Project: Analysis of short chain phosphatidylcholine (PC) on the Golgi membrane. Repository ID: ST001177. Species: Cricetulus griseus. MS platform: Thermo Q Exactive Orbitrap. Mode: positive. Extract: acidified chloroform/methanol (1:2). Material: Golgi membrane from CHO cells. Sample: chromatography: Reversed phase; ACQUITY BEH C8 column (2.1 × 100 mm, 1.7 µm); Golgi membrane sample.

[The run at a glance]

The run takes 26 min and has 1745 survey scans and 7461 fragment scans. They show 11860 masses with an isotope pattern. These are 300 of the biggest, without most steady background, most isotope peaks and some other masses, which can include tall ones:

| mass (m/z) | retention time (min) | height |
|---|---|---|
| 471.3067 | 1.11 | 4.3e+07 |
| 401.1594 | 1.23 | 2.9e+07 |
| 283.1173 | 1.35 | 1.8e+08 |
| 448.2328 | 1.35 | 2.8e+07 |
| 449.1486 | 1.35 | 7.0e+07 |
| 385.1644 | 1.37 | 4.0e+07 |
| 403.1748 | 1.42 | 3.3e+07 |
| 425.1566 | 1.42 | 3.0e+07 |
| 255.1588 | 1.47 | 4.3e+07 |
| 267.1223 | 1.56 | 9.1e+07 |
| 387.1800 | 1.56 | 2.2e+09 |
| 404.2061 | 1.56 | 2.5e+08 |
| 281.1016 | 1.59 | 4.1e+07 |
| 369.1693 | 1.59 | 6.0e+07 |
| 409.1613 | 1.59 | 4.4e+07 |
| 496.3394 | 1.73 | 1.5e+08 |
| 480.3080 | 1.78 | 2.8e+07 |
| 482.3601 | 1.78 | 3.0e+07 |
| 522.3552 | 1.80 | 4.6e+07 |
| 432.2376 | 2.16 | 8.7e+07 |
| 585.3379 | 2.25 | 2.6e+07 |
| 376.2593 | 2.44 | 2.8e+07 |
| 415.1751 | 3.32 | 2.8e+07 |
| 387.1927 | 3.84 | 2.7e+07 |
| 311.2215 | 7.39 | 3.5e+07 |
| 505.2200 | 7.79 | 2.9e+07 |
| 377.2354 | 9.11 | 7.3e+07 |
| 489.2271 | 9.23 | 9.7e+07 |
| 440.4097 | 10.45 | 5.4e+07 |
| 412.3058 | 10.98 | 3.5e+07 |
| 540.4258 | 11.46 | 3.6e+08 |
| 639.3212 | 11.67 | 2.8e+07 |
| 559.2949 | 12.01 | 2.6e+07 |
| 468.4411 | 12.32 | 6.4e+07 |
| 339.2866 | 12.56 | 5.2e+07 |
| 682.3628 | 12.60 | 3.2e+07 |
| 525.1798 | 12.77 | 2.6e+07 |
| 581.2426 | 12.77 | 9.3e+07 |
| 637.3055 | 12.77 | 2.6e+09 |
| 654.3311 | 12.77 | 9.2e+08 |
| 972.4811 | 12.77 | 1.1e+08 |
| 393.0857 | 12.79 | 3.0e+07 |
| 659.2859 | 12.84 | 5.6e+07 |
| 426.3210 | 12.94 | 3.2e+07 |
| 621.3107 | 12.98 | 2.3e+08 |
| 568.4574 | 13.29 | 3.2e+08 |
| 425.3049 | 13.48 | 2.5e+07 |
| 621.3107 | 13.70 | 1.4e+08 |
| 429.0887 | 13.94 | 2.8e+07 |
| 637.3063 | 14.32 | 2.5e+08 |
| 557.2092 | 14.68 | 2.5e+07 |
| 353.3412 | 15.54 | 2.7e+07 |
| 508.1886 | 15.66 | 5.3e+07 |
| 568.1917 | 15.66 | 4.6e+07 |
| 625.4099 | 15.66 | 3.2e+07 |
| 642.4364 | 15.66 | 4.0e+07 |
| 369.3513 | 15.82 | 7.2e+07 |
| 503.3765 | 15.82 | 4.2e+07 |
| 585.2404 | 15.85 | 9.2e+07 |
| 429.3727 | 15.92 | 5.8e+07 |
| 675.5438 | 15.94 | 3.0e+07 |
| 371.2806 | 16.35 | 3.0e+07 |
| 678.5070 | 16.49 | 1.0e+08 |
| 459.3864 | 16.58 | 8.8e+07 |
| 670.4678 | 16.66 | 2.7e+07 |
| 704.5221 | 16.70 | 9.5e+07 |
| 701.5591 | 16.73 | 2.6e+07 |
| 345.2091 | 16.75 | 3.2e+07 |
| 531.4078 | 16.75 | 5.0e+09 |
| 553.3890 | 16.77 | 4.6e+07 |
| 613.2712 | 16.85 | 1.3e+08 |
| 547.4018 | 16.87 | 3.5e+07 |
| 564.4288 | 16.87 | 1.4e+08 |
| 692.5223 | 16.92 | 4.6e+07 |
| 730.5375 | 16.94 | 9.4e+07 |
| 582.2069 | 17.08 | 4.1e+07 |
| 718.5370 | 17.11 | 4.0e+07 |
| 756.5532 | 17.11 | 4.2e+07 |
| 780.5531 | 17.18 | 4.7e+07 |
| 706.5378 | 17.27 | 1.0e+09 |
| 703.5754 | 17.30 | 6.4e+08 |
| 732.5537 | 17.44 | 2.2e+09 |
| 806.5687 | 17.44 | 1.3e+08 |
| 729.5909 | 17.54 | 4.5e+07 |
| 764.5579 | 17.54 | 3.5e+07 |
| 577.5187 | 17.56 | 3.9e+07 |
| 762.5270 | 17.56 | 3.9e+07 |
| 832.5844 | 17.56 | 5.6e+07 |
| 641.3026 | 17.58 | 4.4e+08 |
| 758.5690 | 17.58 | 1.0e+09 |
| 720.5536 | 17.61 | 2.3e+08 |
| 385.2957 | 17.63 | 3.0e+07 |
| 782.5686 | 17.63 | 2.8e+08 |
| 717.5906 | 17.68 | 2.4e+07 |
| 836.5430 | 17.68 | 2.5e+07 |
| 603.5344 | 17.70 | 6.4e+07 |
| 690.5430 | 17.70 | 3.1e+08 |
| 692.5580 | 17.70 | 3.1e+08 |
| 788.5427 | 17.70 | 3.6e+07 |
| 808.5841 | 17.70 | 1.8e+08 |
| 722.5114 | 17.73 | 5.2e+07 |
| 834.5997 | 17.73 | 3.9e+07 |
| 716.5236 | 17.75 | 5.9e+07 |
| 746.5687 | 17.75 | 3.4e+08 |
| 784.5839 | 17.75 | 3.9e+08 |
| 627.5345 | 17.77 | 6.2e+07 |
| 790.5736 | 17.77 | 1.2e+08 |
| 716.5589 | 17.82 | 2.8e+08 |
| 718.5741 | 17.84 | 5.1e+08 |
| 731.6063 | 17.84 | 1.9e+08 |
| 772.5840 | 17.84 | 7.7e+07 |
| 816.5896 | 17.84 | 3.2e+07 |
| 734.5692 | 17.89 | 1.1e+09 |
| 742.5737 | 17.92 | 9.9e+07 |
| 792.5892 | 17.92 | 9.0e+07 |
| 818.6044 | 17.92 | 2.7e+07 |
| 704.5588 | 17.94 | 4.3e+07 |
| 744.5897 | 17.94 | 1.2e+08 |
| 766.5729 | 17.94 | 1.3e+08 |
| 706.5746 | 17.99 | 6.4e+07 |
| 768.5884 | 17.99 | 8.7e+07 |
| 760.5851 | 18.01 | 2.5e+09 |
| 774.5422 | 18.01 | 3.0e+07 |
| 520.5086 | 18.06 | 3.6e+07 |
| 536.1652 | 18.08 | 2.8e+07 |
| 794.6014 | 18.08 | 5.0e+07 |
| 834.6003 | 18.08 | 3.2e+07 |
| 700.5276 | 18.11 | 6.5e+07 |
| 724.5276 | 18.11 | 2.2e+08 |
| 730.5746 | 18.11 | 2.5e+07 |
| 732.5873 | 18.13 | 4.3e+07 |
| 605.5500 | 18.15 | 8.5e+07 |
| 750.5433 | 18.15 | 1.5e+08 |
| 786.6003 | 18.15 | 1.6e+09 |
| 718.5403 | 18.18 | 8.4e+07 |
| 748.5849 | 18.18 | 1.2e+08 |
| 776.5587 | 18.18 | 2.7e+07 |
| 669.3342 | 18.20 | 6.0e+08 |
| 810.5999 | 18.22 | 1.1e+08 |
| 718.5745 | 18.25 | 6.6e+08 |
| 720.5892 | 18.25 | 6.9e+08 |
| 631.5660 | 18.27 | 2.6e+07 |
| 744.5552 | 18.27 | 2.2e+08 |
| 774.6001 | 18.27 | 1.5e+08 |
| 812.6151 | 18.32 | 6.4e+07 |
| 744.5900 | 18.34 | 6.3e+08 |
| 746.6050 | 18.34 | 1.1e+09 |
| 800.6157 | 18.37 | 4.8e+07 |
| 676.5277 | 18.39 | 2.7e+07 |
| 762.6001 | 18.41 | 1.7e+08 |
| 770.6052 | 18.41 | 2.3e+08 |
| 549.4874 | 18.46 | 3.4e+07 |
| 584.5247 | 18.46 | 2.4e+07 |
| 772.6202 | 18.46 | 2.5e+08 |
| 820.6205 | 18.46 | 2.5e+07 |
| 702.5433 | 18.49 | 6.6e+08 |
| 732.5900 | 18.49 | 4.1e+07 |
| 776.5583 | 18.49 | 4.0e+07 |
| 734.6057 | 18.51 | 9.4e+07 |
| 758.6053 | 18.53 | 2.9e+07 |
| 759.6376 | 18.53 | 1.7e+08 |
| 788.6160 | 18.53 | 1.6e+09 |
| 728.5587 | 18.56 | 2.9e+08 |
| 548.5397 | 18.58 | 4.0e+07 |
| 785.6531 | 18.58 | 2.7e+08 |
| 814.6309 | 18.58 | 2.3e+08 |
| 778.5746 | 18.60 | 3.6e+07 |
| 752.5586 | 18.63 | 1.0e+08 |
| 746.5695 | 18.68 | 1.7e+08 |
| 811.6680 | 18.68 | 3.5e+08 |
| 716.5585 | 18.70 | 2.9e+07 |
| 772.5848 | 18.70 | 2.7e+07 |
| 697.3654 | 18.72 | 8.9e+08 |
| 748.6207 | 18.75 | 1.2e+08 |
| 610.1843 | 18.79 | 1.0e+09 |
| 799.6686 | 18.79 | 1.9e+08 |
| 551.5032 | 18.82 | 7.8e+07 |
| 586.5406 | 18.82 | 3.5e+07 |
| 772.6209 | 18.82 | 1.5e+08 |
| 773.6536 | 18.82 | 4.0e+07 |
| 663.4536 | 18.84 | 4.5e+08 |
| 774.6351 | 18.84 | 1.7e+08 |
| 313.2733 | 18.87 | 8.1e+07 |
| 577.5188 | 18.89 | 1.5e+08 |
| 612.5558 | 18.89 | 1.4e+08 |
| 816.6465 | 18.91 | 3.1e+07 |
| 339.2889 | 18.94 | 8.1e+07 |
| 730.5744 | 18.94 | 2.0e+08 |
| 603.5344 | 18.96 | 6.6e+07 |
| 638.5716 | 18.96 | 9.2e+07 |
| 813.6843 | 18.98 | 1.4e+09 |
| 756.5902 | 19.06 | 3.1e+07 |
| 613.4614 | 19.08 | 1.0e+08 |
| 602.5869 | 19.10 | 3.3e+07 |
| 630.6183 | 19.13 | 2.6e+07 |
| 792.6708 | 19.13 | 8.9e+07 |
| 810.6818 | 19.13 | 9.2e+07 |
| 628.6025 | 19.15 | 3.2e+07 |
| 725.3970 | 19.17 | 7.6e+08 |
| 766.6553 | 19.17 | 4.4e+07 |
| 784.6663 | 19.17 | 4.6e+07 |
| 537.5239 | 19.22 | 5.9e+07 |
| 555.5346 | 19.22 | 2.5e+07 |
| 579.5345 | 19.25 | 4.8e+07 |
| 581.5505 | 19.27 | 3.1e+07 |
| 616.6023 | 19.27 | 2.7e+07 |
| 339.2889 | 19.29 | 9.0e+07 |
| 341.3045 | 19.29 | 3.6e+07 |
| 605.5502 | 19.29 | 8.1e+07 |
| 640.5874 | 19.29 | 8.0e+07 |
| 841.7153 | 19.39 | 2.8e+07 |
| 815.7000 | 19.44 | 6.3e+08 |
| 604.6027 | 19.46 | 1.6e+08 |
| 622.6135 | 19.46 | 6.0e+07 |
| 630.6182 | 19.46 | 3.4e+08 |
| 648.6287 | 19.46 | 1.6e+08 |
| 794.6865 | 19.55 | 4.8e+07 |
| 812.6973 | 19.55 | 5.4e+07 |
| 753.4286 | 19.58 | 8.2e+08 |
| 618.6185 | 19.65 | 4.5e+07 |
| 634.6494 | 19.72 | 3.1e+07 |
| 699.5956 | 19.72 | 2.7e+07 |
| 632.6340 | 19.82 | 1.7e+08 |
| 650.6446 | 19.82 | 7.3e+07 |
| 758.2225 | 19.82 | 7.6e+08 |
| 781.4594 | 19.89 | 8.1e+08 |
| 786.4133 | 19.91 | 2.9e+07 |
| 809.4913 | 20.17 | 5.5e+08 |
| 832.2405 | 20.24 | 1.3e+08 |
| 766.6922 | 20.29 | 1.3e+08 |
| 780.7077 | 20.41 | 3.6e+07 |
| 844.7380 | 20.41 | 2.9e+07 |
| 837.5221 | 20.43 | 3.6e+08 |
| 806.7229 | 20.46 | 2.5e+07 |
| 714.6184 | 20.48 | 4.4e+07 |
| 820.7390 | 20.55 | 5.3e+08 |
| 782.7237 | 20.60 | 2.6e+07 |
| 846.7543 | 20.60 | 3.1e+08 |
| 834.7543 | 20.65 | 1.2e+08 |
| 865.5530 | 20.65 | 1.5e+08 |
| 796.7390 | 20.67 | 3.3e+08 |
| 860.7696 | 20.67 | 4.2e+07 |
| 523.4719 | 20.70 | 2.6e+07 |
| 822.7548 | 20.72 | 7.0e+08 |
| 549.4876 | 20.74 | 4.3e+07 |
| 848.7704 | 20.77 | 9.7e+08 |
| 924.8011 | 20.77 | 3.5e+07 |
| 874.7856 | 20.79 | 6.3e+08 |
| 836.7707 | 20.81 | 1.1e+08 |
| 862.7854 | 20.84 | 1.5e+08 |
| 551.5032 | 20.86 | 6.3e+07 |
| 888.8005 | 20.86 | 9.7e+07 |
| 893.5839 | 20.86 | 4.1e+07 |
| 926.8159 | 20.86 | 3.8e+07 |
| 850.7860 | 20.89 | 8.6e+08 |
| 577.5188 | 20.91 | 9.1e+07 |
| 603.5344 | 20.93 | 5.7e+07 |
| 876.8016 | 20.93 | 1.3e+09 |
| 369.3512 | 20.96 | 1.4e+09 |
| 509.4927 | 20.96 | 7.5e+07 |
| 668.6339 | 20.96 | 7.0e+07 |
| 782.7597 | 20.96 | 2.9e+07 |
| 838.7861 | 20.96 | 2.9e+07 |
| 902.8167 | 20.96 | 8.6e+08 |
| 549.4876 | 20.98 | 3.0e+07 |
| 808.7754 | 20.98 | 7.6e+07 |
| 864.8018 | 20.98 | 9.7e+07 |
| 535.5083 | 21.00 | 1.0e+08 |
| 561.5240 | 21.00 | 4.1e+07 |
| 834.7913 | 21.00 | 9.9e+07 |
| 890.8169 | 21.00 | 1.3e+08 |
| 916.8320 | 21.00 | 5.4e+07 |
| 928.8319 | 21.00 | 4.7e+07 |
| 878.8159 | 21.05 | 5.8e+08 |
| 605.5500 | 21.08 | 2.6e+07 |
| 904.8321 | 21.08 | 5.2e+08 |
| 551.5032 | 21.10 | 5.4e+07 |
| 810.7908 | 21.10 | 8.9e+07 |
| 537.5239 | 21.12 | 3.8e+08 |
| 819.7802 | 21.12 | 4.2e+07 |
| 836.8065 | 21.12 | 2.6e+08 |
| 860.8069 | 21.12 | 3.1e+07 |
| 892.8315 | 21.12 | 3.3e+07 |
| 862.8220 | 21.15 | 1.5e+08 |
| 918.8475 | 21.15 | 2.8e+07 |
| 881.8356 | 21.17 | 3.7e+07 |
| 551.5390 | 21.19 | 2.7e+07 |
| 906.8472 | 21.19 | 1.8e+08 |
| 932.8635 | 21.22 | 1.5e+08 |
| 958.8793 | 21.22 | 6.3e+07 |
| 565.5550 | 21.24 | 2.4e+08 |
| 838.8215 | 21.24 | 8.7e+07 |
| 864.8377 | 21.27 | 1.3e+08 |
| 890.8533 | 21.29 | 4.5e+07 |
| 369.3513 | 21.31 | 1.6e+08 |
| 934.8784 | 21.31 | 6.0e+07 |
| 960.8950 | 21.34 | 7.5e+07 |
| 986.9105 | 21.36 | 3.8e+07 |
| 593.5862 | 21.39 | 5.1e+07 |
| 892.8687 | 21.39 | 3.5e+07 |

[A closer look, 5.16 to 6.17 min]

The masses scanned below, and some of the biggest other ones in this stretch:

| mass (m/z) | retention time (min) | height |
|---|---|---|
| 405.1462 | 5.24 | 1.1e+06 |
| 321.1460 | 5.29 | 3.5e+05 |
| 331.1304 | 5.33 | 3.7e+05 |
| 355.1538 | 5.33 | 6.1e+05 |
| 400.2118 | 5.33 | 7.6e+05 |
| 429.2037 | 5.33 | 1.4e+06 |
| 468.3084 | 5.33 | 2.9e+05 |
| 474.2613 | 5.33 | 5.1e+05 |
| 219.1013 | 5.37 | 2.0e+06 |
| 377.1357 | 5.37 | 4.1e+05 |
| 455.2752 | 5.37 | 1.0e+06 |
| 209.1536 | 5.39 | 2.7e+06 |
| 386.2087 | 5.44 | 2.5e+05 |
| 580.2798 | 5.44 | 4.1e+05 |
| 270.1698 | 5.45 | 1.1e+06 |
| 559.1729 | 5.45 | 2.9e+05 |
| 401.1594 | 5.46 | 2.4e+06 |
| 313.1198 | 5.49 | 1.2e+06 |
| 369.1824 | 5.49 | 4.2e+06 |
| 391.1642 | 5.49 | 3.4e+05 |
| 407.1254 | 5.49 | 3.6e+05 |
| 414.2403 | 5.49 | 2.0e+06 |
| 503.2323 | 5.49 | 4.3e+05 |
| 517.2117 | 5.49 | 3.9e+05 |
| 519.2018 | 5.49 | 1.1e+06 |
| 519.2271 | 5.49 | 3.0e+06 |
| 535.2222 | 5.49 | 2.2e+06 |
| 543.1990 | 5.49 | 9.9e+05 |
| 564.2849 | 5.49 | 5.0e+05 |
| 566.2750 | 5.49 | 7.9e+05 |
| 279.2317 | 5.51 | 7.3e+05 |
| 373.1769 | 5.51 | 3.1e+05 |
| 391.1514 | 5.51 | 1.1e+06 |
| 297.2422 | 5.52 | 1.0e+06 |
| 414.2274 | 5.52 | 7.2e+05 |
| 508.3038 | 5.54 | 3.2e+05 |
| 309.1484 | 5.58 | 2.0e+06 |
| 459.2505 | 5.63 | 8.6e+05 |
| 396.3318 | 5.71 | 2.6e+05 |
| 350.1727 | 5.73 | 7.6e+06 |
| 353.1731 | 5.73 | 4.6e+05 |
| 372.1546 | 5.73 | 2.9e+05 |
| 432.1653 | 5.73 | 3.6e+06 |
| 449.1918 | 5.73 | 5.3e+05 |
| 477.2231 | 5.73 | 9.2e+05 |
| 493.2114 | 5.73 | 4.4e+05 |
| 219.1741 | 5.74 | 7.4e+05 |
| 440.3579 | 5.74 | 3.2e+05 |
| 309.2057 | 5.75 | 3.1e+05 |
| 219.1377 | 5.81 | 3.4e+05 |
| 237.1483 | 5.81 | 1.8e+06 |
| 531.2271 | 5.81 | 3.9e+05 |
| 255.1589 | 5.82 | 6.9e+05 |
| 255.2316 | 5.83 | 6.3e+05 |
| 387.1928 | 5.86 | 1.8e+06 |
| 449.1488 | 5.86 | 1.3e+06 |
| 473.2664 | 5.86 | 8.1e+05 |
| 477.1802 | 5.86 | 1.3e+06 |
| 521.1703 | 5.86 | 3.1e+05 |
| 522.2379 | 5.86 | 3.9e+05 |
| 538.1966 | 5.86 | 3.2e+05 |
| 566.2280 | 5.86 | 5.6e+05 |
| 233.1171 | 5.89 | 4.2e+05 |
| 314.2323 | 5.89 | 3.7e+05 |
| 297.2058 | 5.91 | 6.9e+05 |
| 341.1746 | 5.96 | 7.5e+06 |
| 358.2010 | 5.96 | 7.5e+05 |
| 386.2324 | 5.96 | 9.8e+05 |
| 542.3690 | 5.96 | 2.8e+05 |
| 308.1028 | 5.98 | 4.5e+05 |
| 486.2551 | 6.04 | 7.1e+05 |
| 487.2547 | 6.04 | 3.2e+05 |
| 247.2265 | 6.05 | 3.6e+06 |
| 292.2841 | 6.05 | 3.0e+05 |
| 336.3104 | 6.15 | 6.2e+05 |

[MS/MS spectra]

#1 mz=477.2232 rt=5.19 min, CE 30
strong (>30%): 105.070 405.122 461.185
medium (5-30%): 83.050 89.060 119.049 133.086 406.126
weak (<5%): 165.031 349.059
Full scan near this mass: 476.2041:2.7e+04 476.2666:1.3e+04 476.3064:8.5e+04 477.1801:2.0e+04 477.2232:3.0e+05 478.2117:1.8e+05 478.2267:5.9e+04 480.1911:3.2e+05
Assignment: By mass alone: 133.086 C6H13O3+, 105.070 C8H9+, 89.060 C4H9O2+, 83.050 C5H7O+. Possible markers: 89.060 (polyethylene glycol unit).

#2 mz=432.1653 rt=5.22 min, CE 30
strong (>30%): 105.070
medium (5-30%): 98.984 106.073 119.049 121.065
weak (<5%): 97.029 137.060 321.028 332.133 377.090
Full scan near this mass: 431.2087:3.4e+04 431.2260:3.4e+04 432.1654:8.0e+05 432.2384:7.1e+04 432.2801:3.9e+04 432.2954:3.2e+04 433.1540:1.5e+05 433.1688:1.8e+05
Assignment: By mass alone: 121.065 C8H9O+, 105.070 C8H9+.

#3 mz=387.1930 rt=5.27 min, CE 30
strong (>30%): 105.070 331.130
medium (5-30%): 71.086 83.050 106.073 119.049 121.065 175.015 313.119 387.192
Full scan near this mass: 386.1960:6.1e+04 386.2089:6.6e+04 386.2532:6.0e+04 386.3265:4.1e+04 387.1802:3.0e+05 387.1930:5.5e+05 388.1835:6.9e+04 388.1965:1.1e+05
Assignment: By mass alone: 121.065 C8H9O+, 105.070 C8H9+, 83.050 C5H7O+, 71.086 C5H11+.

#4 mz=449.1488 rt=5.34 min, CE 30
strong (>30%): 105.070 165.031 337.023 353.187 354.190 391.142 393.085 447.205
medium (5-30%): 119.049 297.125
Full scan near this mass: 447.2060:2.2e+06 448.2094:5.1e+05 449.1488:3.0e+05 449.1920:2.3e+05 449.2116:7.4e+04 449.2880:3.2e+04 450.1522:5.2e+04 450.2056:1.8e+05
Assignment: By mass alone: 105.070 C8H9+. The spectrum may be mixed.

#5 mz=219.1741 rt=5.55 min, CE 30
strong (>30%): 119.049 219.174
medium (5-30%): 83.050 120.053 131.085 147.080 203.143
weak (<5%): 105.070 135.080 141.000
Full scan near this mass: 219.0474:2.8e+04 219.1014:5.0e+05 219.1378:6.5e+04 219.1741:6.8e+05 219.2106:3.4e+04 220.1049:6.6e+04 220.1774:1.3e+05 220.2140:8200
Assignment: C15H23O+; most likely C15H22O as [M+H]+. No structure assigned.
Peak assignments:
  m/z 83.050 C5H7O+ (loss of C10H16)
  m/z 119.049 C8H7O+ (loss of C7H16)
  m/z 131.085 C10H11+ (loss of C5H12O)
  m/z 147.080 C10H11O+ (loss of C5H12)
  m/z 203.143 C14H19O+ (loss of CH4)
  m/z 219.174 precursor

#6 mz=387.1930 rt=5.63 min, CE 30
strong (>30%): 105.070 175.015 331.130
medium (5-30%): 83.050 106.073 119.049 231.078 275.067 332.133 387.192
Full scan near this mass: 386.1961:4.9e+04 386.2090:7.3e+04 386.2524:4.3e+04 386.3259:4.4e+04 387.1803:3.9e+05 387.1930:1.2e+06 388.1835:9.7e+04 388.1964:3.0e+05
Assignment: By mass alone: 105.070 C8H9+, 83.050 C5H7O+.

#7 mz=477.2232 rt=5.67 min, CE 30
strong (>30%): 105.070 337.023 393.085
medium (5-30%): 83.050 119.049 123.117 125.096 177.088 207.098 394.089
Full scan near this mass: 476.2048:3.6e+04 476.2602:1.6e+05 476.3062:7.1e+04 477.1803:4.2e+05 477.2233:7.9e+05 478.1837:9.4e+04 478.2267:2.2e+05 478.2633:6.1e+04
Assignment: By mass alone: 125.096 C8H13O+, 105.070 C8H9+, 83.050 C5H7O+.

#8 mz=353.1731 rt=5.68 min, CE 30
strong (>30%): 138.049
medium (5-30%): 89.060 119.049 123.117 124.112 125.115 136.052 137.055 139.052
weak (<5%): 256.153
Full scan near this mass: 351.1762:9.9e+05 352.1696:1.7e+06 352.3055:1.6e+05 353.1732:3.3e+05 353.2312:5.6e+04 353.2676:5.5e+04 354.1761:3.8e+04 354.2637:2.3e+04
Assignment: By mass alone: 124.112 C8H14N+, 89.060 C4H9O2+.

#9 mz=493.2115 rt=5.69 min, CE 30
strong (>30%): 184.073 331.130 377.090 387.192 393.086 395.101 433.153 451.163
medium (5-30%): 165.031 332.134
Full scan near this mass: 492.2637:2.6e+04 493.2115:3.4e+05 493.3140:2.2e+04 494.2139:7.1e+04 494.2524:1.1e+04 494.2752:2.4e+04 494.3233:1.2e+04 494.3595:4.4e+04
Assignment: Not annotated.

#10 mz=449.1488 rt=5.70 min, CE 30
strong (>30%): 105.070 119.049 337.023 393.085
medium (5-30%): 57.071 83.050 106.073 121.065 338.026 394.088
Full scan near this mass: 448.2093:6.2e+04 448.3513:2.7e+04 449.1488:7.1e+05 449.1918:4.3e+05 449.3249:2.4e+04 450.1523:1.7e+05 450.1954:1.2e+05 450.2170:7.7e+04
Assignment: By mass alone: 121.065 C8H9O+, 105.070 C8H9+, 83.050 C5H7O+.

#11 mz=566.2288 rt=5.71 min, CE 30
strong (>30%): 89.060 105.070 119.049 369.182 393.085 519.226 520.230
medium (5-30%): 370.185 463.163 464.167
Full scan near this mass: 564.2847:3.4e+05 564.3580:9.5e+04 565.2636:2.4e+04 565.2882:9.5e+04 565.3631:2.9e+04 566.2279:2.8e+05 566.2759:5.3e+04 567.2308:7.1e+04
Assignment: By mass alone: 105.070 C8H9+, 89.060 C4H9O2+. Possible markers: 89.060 (polyethylene glycol unit).

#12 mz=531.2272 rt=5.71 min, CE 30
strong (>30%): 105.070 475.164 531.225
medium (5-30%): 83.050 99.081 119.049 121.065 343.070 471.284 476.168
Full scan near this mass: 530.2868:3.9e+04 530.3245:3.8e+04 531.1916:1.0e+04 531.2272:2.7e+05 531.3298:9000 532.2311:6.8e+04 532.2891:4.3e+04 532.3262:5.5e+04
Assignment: By mass alone: 121.065 C8H9O+, 105.070 C8H9+, 99.081 C6H11O+, 83.050 C5H7O+.

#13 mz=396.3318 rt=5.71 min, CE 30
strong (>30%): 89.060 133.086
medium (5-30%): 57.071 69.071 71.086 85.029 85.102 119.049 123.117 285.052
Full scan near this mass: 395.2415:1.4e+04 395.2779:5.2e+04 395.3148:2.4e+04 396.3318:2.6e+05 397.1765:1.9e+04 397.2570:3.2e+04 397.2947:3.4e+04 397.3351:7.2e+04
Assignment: C20H46NO6+; most likely C20H42O6 as [M+NH4]+. No structure assigned. Likely class: Organooxygen compounds.
Ranked candidates for C20H42O6 [M+NH4]+:
  0.42 2-[2-[2-[2-(2-decoxyethoxy)ethoxy]ethoxy]ethoxy]ethanol, CCCCCCCCCCOCCOCCOCCOCCOCCO
  0.03 CCCCCCC(C)CCOCCOCCOCCOCCOCCO
  0.55 none of these
Peak assignments:
  m/z 57.071 C4H9+
  m/z 69.071 C5H9+
  m/z 71.086 C5H11+
  m/z 85.029 C4H5O2+
  m/z 85.102 C6H13+
  m/z 89.060 C4H9O2+
  m/z 119.049 C8H7O+
  m/z 133.086 C6H13O3+

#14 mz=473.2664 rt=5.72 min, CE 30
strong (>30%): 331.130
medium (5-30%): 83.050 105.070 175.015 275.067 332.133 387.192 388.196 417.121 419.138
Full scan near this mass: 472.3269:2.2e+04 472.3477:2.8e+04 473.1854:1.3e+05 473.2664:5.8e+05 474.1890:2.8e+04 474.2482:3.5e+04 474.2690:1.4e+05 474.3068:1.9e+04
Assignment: By mass alone: 105.070 C8H9+, 83.050 C5H7O+.

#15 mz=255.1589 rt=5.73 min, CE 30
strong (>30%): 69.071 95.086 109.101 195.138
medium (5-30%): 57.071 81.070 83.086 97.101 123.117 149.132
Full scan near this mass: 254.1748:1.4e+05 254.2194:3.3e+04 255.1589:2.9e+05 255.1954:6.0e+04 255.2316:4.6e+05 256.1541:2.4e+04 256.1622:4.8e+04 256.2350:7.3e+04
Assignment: Composition C14H23O4+; not identified further.
Peak assignments:
  m/z 57.071 C4H9+ (loss of C10H14O4)
  m/z 69.071 C5H9+ (loss of C9H14O4)
  m/z 81.070 C6H9+ (loss of C8H14O4)
  m/z 83.086 C6H11+ (loss of C8H12O4)
  m/z 95.086 C7H11+ (loss of C7H12O4)
  m/z 97.101 C7H13+ (loss of C7H10O4)
  m/z 109.101 C8H13+ (loss of C6H10O4)
  m/z 149.132 C11H17+ (loss of C3H6O4)
  m/z 195.138 C12H19O2+ (loss of C2H4O2)

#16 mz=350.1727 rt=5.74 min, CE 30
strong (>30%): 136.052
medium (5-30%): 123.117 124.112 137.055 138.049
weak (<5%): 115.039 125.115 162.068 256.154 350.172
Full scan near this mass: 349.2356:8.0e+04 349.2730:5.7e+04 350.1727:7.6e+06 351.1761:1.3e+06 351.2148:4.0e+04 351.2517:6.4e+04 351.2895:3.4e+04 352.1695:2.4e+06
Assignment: By mass alone: 124.112 C8H14N+. Candidate ion formulas, none certain: C16H29ClNO5+ 0.30.

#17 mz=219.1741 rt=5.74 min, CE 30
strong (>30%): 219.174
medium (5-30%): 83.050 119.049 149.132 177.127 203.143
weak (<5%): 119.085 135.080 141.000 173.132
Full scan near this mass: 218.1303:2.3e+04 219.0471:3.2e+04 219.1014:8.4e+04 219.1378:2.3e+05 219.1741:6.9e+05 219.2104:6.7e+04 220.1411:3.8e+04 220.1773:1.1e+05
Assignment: Composition C15H23O+; not identified further.
Peak assignments:
  m/z 83.050 C5H7O+ (loss of C10H16)
  m/z 119.049 C8H7O+ (loss of C7H16)
  m/z 119.085 C9H11+ (loss of C6H12O)
  m/z 135.080 C9H11O+ (loss of C6H12)
  m/z 149.132 C11H17+ (loss of C4H6O)
  m/z 173.132 C13H17+ (loss of C2H6O)
  m/z 177.127 C12H17O+ (loss of C3H6)
  m/z 203.143 C14H19O+ (loss of CH4)
  m/z 219.174 precursor

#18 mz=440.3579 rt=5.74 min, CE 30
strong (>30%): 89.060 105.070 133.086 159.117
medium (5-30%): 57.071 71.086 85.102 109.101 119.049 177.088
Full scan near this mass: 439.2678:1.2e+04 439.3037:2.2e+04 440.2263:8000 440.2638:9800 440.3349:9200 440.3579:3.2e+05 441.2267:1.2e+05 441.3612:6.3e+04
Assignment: Tentatively CCCCCCCCCCOCCOCCOCCOCCOCCOCCO or a related isomer (C22H46O7, [M+NH4]+).
Peak assignments:
  m/z 57.071 C4H9+
  m/z 71.086 C5H11+
  m/z 85.102 C6H13+
  m/z 89.060 C4H9O2+
  m/z 105.070 C8H9+
  m/z 109.101 C8H13+
  m/z 119.049 C8H7O+
  m/z 133.086 C6H13O3+
  m/z 159.117 C12H15+

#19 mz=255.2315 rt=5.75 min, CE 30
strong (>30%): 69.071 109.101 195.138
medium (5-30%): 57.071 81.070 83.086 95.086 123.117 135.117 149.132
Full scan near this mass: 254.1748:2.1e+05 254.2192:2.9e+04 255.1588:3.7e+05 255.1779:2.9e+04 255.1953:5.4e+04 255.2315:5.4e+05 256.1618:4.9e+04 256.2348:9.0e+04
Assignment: Tentative composition C16H31O2+. This spectrum alone may not be enough to confirm it.
Peak assignments:
  m/z 57.071 C4H9+ (loss of C12H22O2)
  m/z 69.071 C5H9+ (loss of C11H22O2)
  m/z 81.070 C6H9+ (loss of C10H22O2)
  m/z 83.086 C6H11+ (loss of C10H20O2)
  m/z 95.086 C7H11+ (loss of C9H20O2)
  m/z 109.101 C8H13+ (loss of C8H18O2)
  m/z 135.117 C10H15+

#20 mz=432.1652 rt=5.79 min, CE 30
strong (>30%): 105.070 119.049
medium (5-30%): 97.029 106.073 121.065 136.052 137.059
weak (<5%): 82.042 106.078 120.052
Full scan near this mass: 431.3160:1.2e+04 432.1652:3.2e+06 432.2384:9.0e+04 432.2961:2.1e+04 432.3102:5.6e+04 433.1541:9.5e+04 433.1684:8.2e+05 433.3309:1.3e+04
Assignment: Candidate ion formulas, none certain: C22H26NO8+ 0.90. Under C22H26NO8+: peaks explained: 137.059 C8H9O2+, 121.065 C8H9O+, 119.049 C8H7O+, 105.070 C8H9+, 97.029 C5H5O2+.

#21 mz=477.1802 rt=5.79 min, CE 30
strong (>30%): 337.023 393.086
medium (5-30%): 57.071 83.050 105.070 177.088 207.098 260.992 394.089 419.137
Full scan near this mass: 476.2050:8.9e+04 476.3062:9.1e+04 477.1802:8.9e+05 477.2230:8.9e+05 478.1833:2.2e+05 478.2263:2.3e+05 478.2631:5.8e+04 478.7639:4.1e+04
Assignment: C21H35O8P2+; most likely C21H34O8P2 as [M+H]+. No structure assigned. The spectrum may be mixed.
Ranked candidates for C21H34O8P2 [M+H]+:
  0.11 CCOP1(=O)OCC2(CO1)COP(=O)(Oc1ccc(C(C)(C)C)cc1C(C)(C)C)OC2 (in silico)
  0.04 CCOP1(=O)OCC2(CO1)COP(=O)(Oc1c(C(C)(C)C)cccc1C(C)(C)C)OC2 (in silico)
  0.85 none of these
Peak assignments:
  m/z 57.071 C4H9+
  m/z 83.050 C5H7O+
  m/z 105.070 C8H9+
  m/z 260.992 C5H11O8P2+
  m/z 393.086 C15H23O8P2+ (loss of C6H12)

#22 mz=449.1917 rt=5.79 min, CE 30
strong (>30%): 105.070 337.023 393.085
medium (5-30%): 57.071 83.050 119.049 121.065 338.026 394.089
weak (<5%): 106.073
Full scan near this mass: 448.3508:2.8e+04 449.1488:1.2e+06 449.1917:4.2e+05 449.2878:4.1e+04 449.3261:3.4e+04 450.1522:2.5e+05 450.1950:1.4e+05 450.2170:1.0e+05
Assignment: By mass alone: 121.065 C8H9O+, 105.070 C8H9+, 83.050 C5H7O+. The spectrum may be mixed.

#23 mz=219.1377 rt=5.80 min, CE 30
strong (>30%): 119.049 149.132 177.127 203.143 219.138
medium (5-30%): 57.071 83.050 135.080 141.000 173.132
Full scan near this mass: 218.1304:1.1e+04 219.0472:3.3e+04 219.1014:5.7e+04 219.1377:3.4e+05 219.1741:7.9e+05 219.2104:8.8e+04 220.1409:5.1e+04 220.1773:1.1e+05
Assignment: C14H19O2+; most likely C14H18O2 as [M+H]+. No structure assigned. The spectrum may be mixed.
Peak assignments:
  m/z 57.071 C4H9+ (loss of C10H10O2)
  m/z 83.050 C5H7O+ (loss of C9H12O)
  m/z 119.049 C8H7O+ (loss of C6H12O)
  m/z 135.080 C9H11O+ (loss of C5H8O)
  m/z 149.132 C11H17+ (loss of C3H2O2)
  m/z 173.132 C13H17+ (loss of CH2O2)
  m/z 177.127 C12H17O+ (loss of C2H2O)
  m/z 219.138 precursor

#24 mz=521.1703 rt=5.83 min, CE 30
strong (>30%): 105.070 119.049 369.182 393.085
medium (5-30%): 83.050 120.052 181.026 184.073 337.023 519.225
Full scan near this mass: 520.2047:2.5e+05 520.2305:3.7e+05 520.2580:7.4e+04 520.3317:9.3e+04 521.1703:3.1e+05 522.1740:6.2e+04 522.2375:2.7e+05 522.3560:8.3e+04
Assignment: By mass alone: 105.070 C8H9+, 83.050 C5H7O+.

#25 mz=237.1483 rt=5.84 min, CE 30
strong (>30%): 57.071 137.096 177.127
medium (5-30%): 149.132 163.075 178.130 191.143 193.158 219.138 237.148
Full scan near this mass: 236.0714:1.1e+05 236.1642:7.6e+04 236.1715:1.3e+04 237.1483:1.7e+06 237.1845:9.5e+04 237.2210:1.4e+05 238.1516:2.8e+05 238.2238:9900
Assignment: Composition C14H21O3+; not identified further.
Peak assignments:
  m/z 57.071 C4H9+ (loss of C10H12O3)
  m/z 137.096 C9H13O+ (loss of C5H8O2)
  m/z 149.132 C11H17+ (loss of C3H4O3)
  m/z 163.075 C10H11O2+ (loss of C4H10O)
  m/z 177.127 C12H17O+ (loss of C2H4O2)
  m/z 191.143 C13H19O+ (loss of CH2O2)
  m/z 193.158 C13H21O+ (loss of CO2)
  m/z 219.138 C14H19O2+ (loss of H2O)
  m/z 237.148 precursor

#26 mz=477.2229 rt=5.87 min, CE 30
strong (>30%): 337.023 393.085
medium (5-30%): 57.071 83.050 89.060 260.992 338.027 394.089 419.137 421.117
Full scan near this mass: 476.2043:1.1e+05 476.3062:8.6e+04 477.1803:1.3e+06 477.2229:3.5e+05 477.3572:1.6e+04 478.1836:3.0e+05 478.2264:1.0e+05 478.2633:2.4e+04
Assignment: By mass alone: 89.060 C4H9O2+, 83.050 C5H7O+. The spectrum may be mixed.

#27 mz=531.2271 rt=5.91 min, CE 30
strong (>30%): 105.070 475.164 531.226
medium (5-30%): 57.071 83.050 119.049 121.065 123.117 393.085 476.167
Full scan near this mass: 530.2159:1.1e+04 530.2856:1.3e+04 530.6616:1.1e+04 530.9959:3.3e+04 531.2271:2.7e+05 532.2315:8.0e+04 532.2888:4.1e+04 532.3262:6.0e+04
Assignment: Mass differences fit C4H8 to 475.164. By mass alone: 121.065 C8H9O+, 105.070 C8H9+, 83.050 C5H7O+.

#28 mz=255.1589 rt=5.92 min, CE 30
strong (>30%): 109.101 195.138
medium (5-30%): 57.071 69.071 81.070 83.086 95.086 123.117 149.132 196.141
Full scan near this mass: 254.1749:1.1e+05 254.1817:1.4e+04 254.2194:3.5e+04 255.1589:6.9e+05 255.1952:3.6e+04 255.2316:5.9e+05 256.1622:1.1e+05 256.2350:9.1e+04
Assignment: Composition C14H23O4+; not identified further.
Peak assignments:
  m/z 57.071 C4H9+ (loss of C10H14O4)
  m/z 69.071 C5H9+ (loss of C9H14O4)
  m/z 81.070 C6H9+ (loss of C8H14O4)
  m/z 83.086 C6H11+ (loss of C8H12O4)
  m/z 95.086 C7H11+ (loss of C7H12O4)
  m/z 109.101 C8H13+ (loss of C6H10O4)
  m/z 149.132 C11H17+ (loss of C3H6O4)
  m/z 195.138 C12H19O2+ (loss of C2H4O2)

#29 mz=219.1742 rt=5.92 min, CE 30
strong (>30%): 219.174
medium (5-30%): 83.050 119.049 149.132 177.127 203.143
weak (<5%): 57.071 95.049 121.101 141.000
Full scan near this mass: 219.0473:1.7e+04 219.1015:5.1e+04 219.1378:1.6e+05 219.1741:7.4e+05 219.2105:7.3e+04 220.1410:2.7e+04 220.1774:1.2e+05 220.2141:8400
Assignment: Composition C15H23O+; not identified further.
Peak assignments:
  m/z 57.071 C4H9+ (loss of C11H14O)
  m/z 83.050 C5H7O+ (loss of C10H16)
  m/z 95.049 C6H7O+ (loss of C9H16)
  m/z 119.049 C8H7O+ (loss of C7H16)
  m/z 121.101 C9H13+ (loss of C6H10O)
  m/z 149.132 C11H17+ (loss of C4H6O)
  m/z 177.127 C12H17O+ (loss of C3H6)
  m/z 203.143 C14H19O+ (loss of CH4)
  m/z 219.174 precursor

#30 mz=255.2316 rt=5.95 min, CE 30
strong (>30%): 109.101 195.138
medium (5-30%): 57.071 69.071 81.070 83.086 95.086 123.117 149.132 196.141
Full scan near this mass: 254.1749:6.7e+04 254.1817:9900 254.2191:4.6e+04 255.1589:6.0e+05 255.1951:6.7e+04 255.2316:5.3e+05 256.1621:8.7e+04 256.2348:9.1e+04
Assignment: Tentative composition C16H31O2+. This spectrum alone may not be enough to confirm it. The spectrum may be mixed.
Peak assignments:
  m/z 57.071 C4H9+ (loss of C12H22O2)
  m/z 69.071 C5H9+ (loss of C11H22O2)
  m/z 81.070 C6H9+ (loss of C10H22O2)
  m/z 83.086 C6H11+ (loss of C10H20O2)
  m/z 95.086 C7H11+ (loss of C9H20O2)
  m/z 109.101 C8H13+ (loss of C8H18O2)

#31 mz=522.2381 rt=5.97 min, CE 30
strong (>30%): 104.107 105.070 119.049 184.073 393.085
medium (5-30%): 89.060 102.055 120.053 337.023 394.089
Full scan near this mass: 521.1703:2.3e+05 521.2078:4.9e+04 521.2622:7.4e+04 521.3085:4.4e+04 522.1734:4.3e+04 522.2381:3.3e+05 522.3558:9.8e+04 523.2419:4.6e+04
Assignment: By mass alone: 105.070 C8H9+, 104.107 C5H14NO+, 102.055 C4H8NO2+, 89.060 C4H9O2+. Possible markers: 104.107 (choline).

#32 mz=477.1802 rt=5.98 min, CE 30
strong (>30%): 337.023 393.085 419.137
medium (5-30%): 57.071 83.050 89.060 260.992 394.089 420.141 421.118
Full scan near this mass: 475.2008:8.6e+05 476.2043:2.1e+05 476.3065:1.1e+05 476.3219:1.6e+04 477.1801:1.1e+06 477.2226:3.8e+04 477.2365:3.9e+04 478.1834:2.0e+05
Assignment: C21H35O8P2+; most likely C21H34O8P2 as [M+H]+. No structure assigned.

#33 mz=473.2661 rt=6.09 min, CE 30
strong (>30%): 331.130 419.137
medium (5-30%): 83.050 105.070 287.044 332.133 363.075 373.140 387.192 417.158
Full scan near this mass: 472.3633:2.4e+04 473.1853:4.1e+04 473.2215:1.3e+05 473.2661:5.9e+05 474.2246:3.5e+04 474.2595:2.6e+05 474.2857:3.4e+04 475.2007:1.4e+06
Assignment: By mass alone: 105.070 C8H9+, 83.050 C5H7O+.

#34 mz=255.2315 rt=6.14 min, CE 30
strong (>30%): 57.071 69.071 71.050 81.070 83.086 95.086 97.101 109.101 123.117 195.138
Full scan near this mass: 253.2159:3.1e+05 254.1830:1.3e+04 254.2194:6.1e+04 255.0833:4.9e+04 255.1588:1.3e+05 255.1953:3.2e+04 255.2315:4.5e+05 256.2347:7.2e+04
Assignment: Composition C16H31O2+; not identified further. Likely class: Fatty Acyls.
Peak assignments:
  m/z 57.071 C4H9+ (loss of C12H22O2)
  m/z 69.071 C5H9+ (loss of C11H22O2)
  m/z 71.050 C4H7O+ (loss of C12H24O)
  m/z 81.070 C6H9+ (loss of C10H22O2)
  m/z 83.086 C6H11+ (loss of C10H20O2)
  m/z 95.086 C7H11+ (loss of C9H20O2)
  m/z 97.101 C7H13+ (loss of C9H18O2)
  m/z 109.101 C8H13+ (loss of C8H18O2)

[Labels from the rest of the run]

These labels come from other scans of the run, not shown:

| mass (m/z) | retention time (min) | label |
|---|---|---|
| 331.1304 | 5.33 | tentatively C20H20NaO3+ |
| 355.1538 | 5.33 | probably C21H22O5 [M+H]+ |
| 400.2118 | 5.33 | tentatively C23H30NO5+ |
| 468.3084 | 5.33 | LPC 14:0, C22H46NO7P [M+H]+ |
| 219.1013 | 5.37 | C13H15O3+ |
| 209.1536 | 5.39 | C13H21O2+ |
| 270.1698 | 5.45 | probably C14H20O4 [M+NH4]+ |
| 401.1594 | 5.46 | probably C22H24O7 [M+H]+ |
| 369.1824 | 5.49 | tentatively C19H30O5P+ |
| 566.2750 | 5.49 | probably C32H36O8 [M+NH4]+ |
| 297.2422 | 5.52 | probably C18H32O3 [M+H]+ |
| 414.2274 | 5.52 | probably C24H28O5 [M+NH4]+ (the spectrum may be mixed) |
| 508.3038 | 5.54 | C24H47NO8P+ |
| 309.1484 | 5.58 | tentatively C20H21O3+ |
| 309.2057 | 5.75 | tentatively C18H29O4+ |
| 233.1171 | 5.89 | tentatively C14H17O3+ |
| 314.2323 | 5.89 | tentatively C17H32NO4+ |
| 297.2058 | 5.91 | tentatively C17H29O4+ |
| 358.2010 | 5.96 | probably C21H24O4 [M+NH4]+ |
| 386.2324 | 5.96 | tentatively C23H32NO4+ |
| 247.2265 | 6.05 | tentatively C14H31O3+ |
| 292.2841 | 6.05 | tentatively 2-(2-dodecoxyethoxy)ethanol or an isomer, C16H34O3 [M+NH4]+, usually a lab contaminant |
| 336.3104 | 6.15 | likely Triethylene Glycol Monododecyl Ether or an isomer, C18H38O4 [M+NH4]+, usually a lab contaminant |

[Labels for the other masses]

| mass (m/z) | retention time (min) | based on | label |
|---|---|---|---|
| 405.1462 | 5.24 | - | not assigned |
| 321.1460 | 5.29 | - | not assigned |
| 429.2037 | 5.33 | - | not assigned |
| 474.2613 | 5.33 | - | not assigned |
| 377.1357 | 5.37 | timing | probably [M+Na]+ of the molecule that gives 355.1538 (C21H22O5) |
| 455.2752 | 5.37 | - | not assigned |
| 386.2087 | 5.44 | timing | probably [M+NH4]+ of the molecule that gives 369.1824 (tentatively C19H29O5P) |
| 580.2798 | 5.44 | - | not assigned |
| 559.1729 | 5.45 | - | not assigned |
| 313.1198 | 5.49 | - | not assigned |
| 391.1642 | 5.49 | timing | probably [M+Na]+ of the molecule that gives 369.1824 (tentatively C19H29O5P) |
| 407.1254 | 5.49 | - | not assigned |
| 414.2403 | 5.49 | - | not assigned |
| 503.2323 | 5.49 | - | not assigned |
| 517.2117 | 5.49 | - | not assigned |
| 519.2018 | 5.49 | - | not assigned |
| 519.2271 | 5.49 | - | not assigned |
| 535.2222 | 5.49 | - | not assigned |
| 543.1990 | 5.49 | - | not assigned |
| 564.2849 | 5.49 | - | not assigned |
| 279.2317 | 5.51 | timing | probably [M+H-H2O]+ of the molecule that gives 297.2422 (C18H32O3) |
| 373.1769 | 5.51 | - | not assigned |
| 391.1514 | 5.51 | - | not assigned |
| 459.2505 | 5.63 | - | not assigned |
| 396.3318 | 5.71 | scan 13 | probably C20H42O6 [M+NH4]+ |
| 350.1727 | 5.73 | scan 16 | not assigned |
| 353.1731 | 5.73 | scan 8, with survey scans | probably an isotope peak of 350.1727 |
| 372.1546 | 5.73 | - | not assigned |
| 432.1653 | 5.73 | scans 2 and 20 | not assigned |
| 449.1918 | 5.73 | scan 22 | not assigned |
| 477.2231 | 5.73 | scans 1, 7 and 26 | not assigned |
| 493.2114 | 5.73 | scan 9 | not assigned |
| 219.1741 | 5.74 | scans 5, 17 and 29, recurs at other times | probably C15H22O [M+H]+ (perhaps background, or a peak's tail) |
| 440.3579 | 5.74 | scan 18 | tentatively CCCCCCCCCCOCCOCCOCCOCCOCCOCCO or an isomer, C22H46O7 [M+NH4]+, usually a lab contaminant |
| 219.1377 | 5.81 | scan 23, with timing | C14H19O2+, probably an in-source fragment of the molecule that gives 237.1483 (C14H21O3+) |
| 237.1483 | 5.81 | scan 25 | C14H21O3+ |
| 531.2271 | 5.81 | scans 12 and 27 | not assigned |
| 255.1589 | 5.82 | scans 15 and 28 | C14H23O4+ |
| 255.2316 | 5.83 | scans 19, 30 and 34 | tentatively C16H31O2+ |
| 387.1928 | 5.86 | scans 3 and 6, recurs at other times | not assigned (perhaps background, or a peak's tail) |
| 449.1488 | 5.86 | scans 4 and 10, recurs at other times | not assigned (perhaps background, or a peak's tail) |
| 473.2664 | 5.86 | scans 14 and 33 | not assigned |
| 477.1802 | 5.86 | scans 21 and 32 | probably C21H34O8P2 [M+H]+ (the spectrum may be mixed) |
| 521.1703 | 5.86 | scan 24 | not assigned |
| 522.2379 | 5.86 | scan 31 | not assigned |
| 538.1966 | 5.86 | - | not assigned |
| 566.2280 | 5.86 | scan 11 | not assigned |
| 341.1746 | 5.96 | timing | probably [M+H]+ of the molecule that gives 358.2010 (C21H24O4) |
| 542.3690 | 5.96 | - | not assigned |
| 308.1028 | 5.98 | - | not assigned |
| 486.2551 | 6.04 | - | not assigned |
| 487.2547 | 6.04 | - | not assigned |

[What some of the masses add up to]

- At 5.33 min, 2 masses probably come from one molecule, C21H22O5: 355.1538 [M+H]+ and 377.1357 [M+Na]+.
- At 5.49 min, 3 masses probably come from one molecule, C19H29O5P: 369.1824 [M+H]+, 391.1642 [M+Na]+ and 386.2087 [M+NH4]+.
- At 5.52 min, 2 masses probably come from one molecule, C18H32O3: 297.2422 [M+H]+ and 279.2317 [M+H-H2O]+.
- At 5.96 min, 2 masses probably come from one molecule, C21H24O4: 358.2010 [M+NH4]+ and 341.1746 [M+H]+.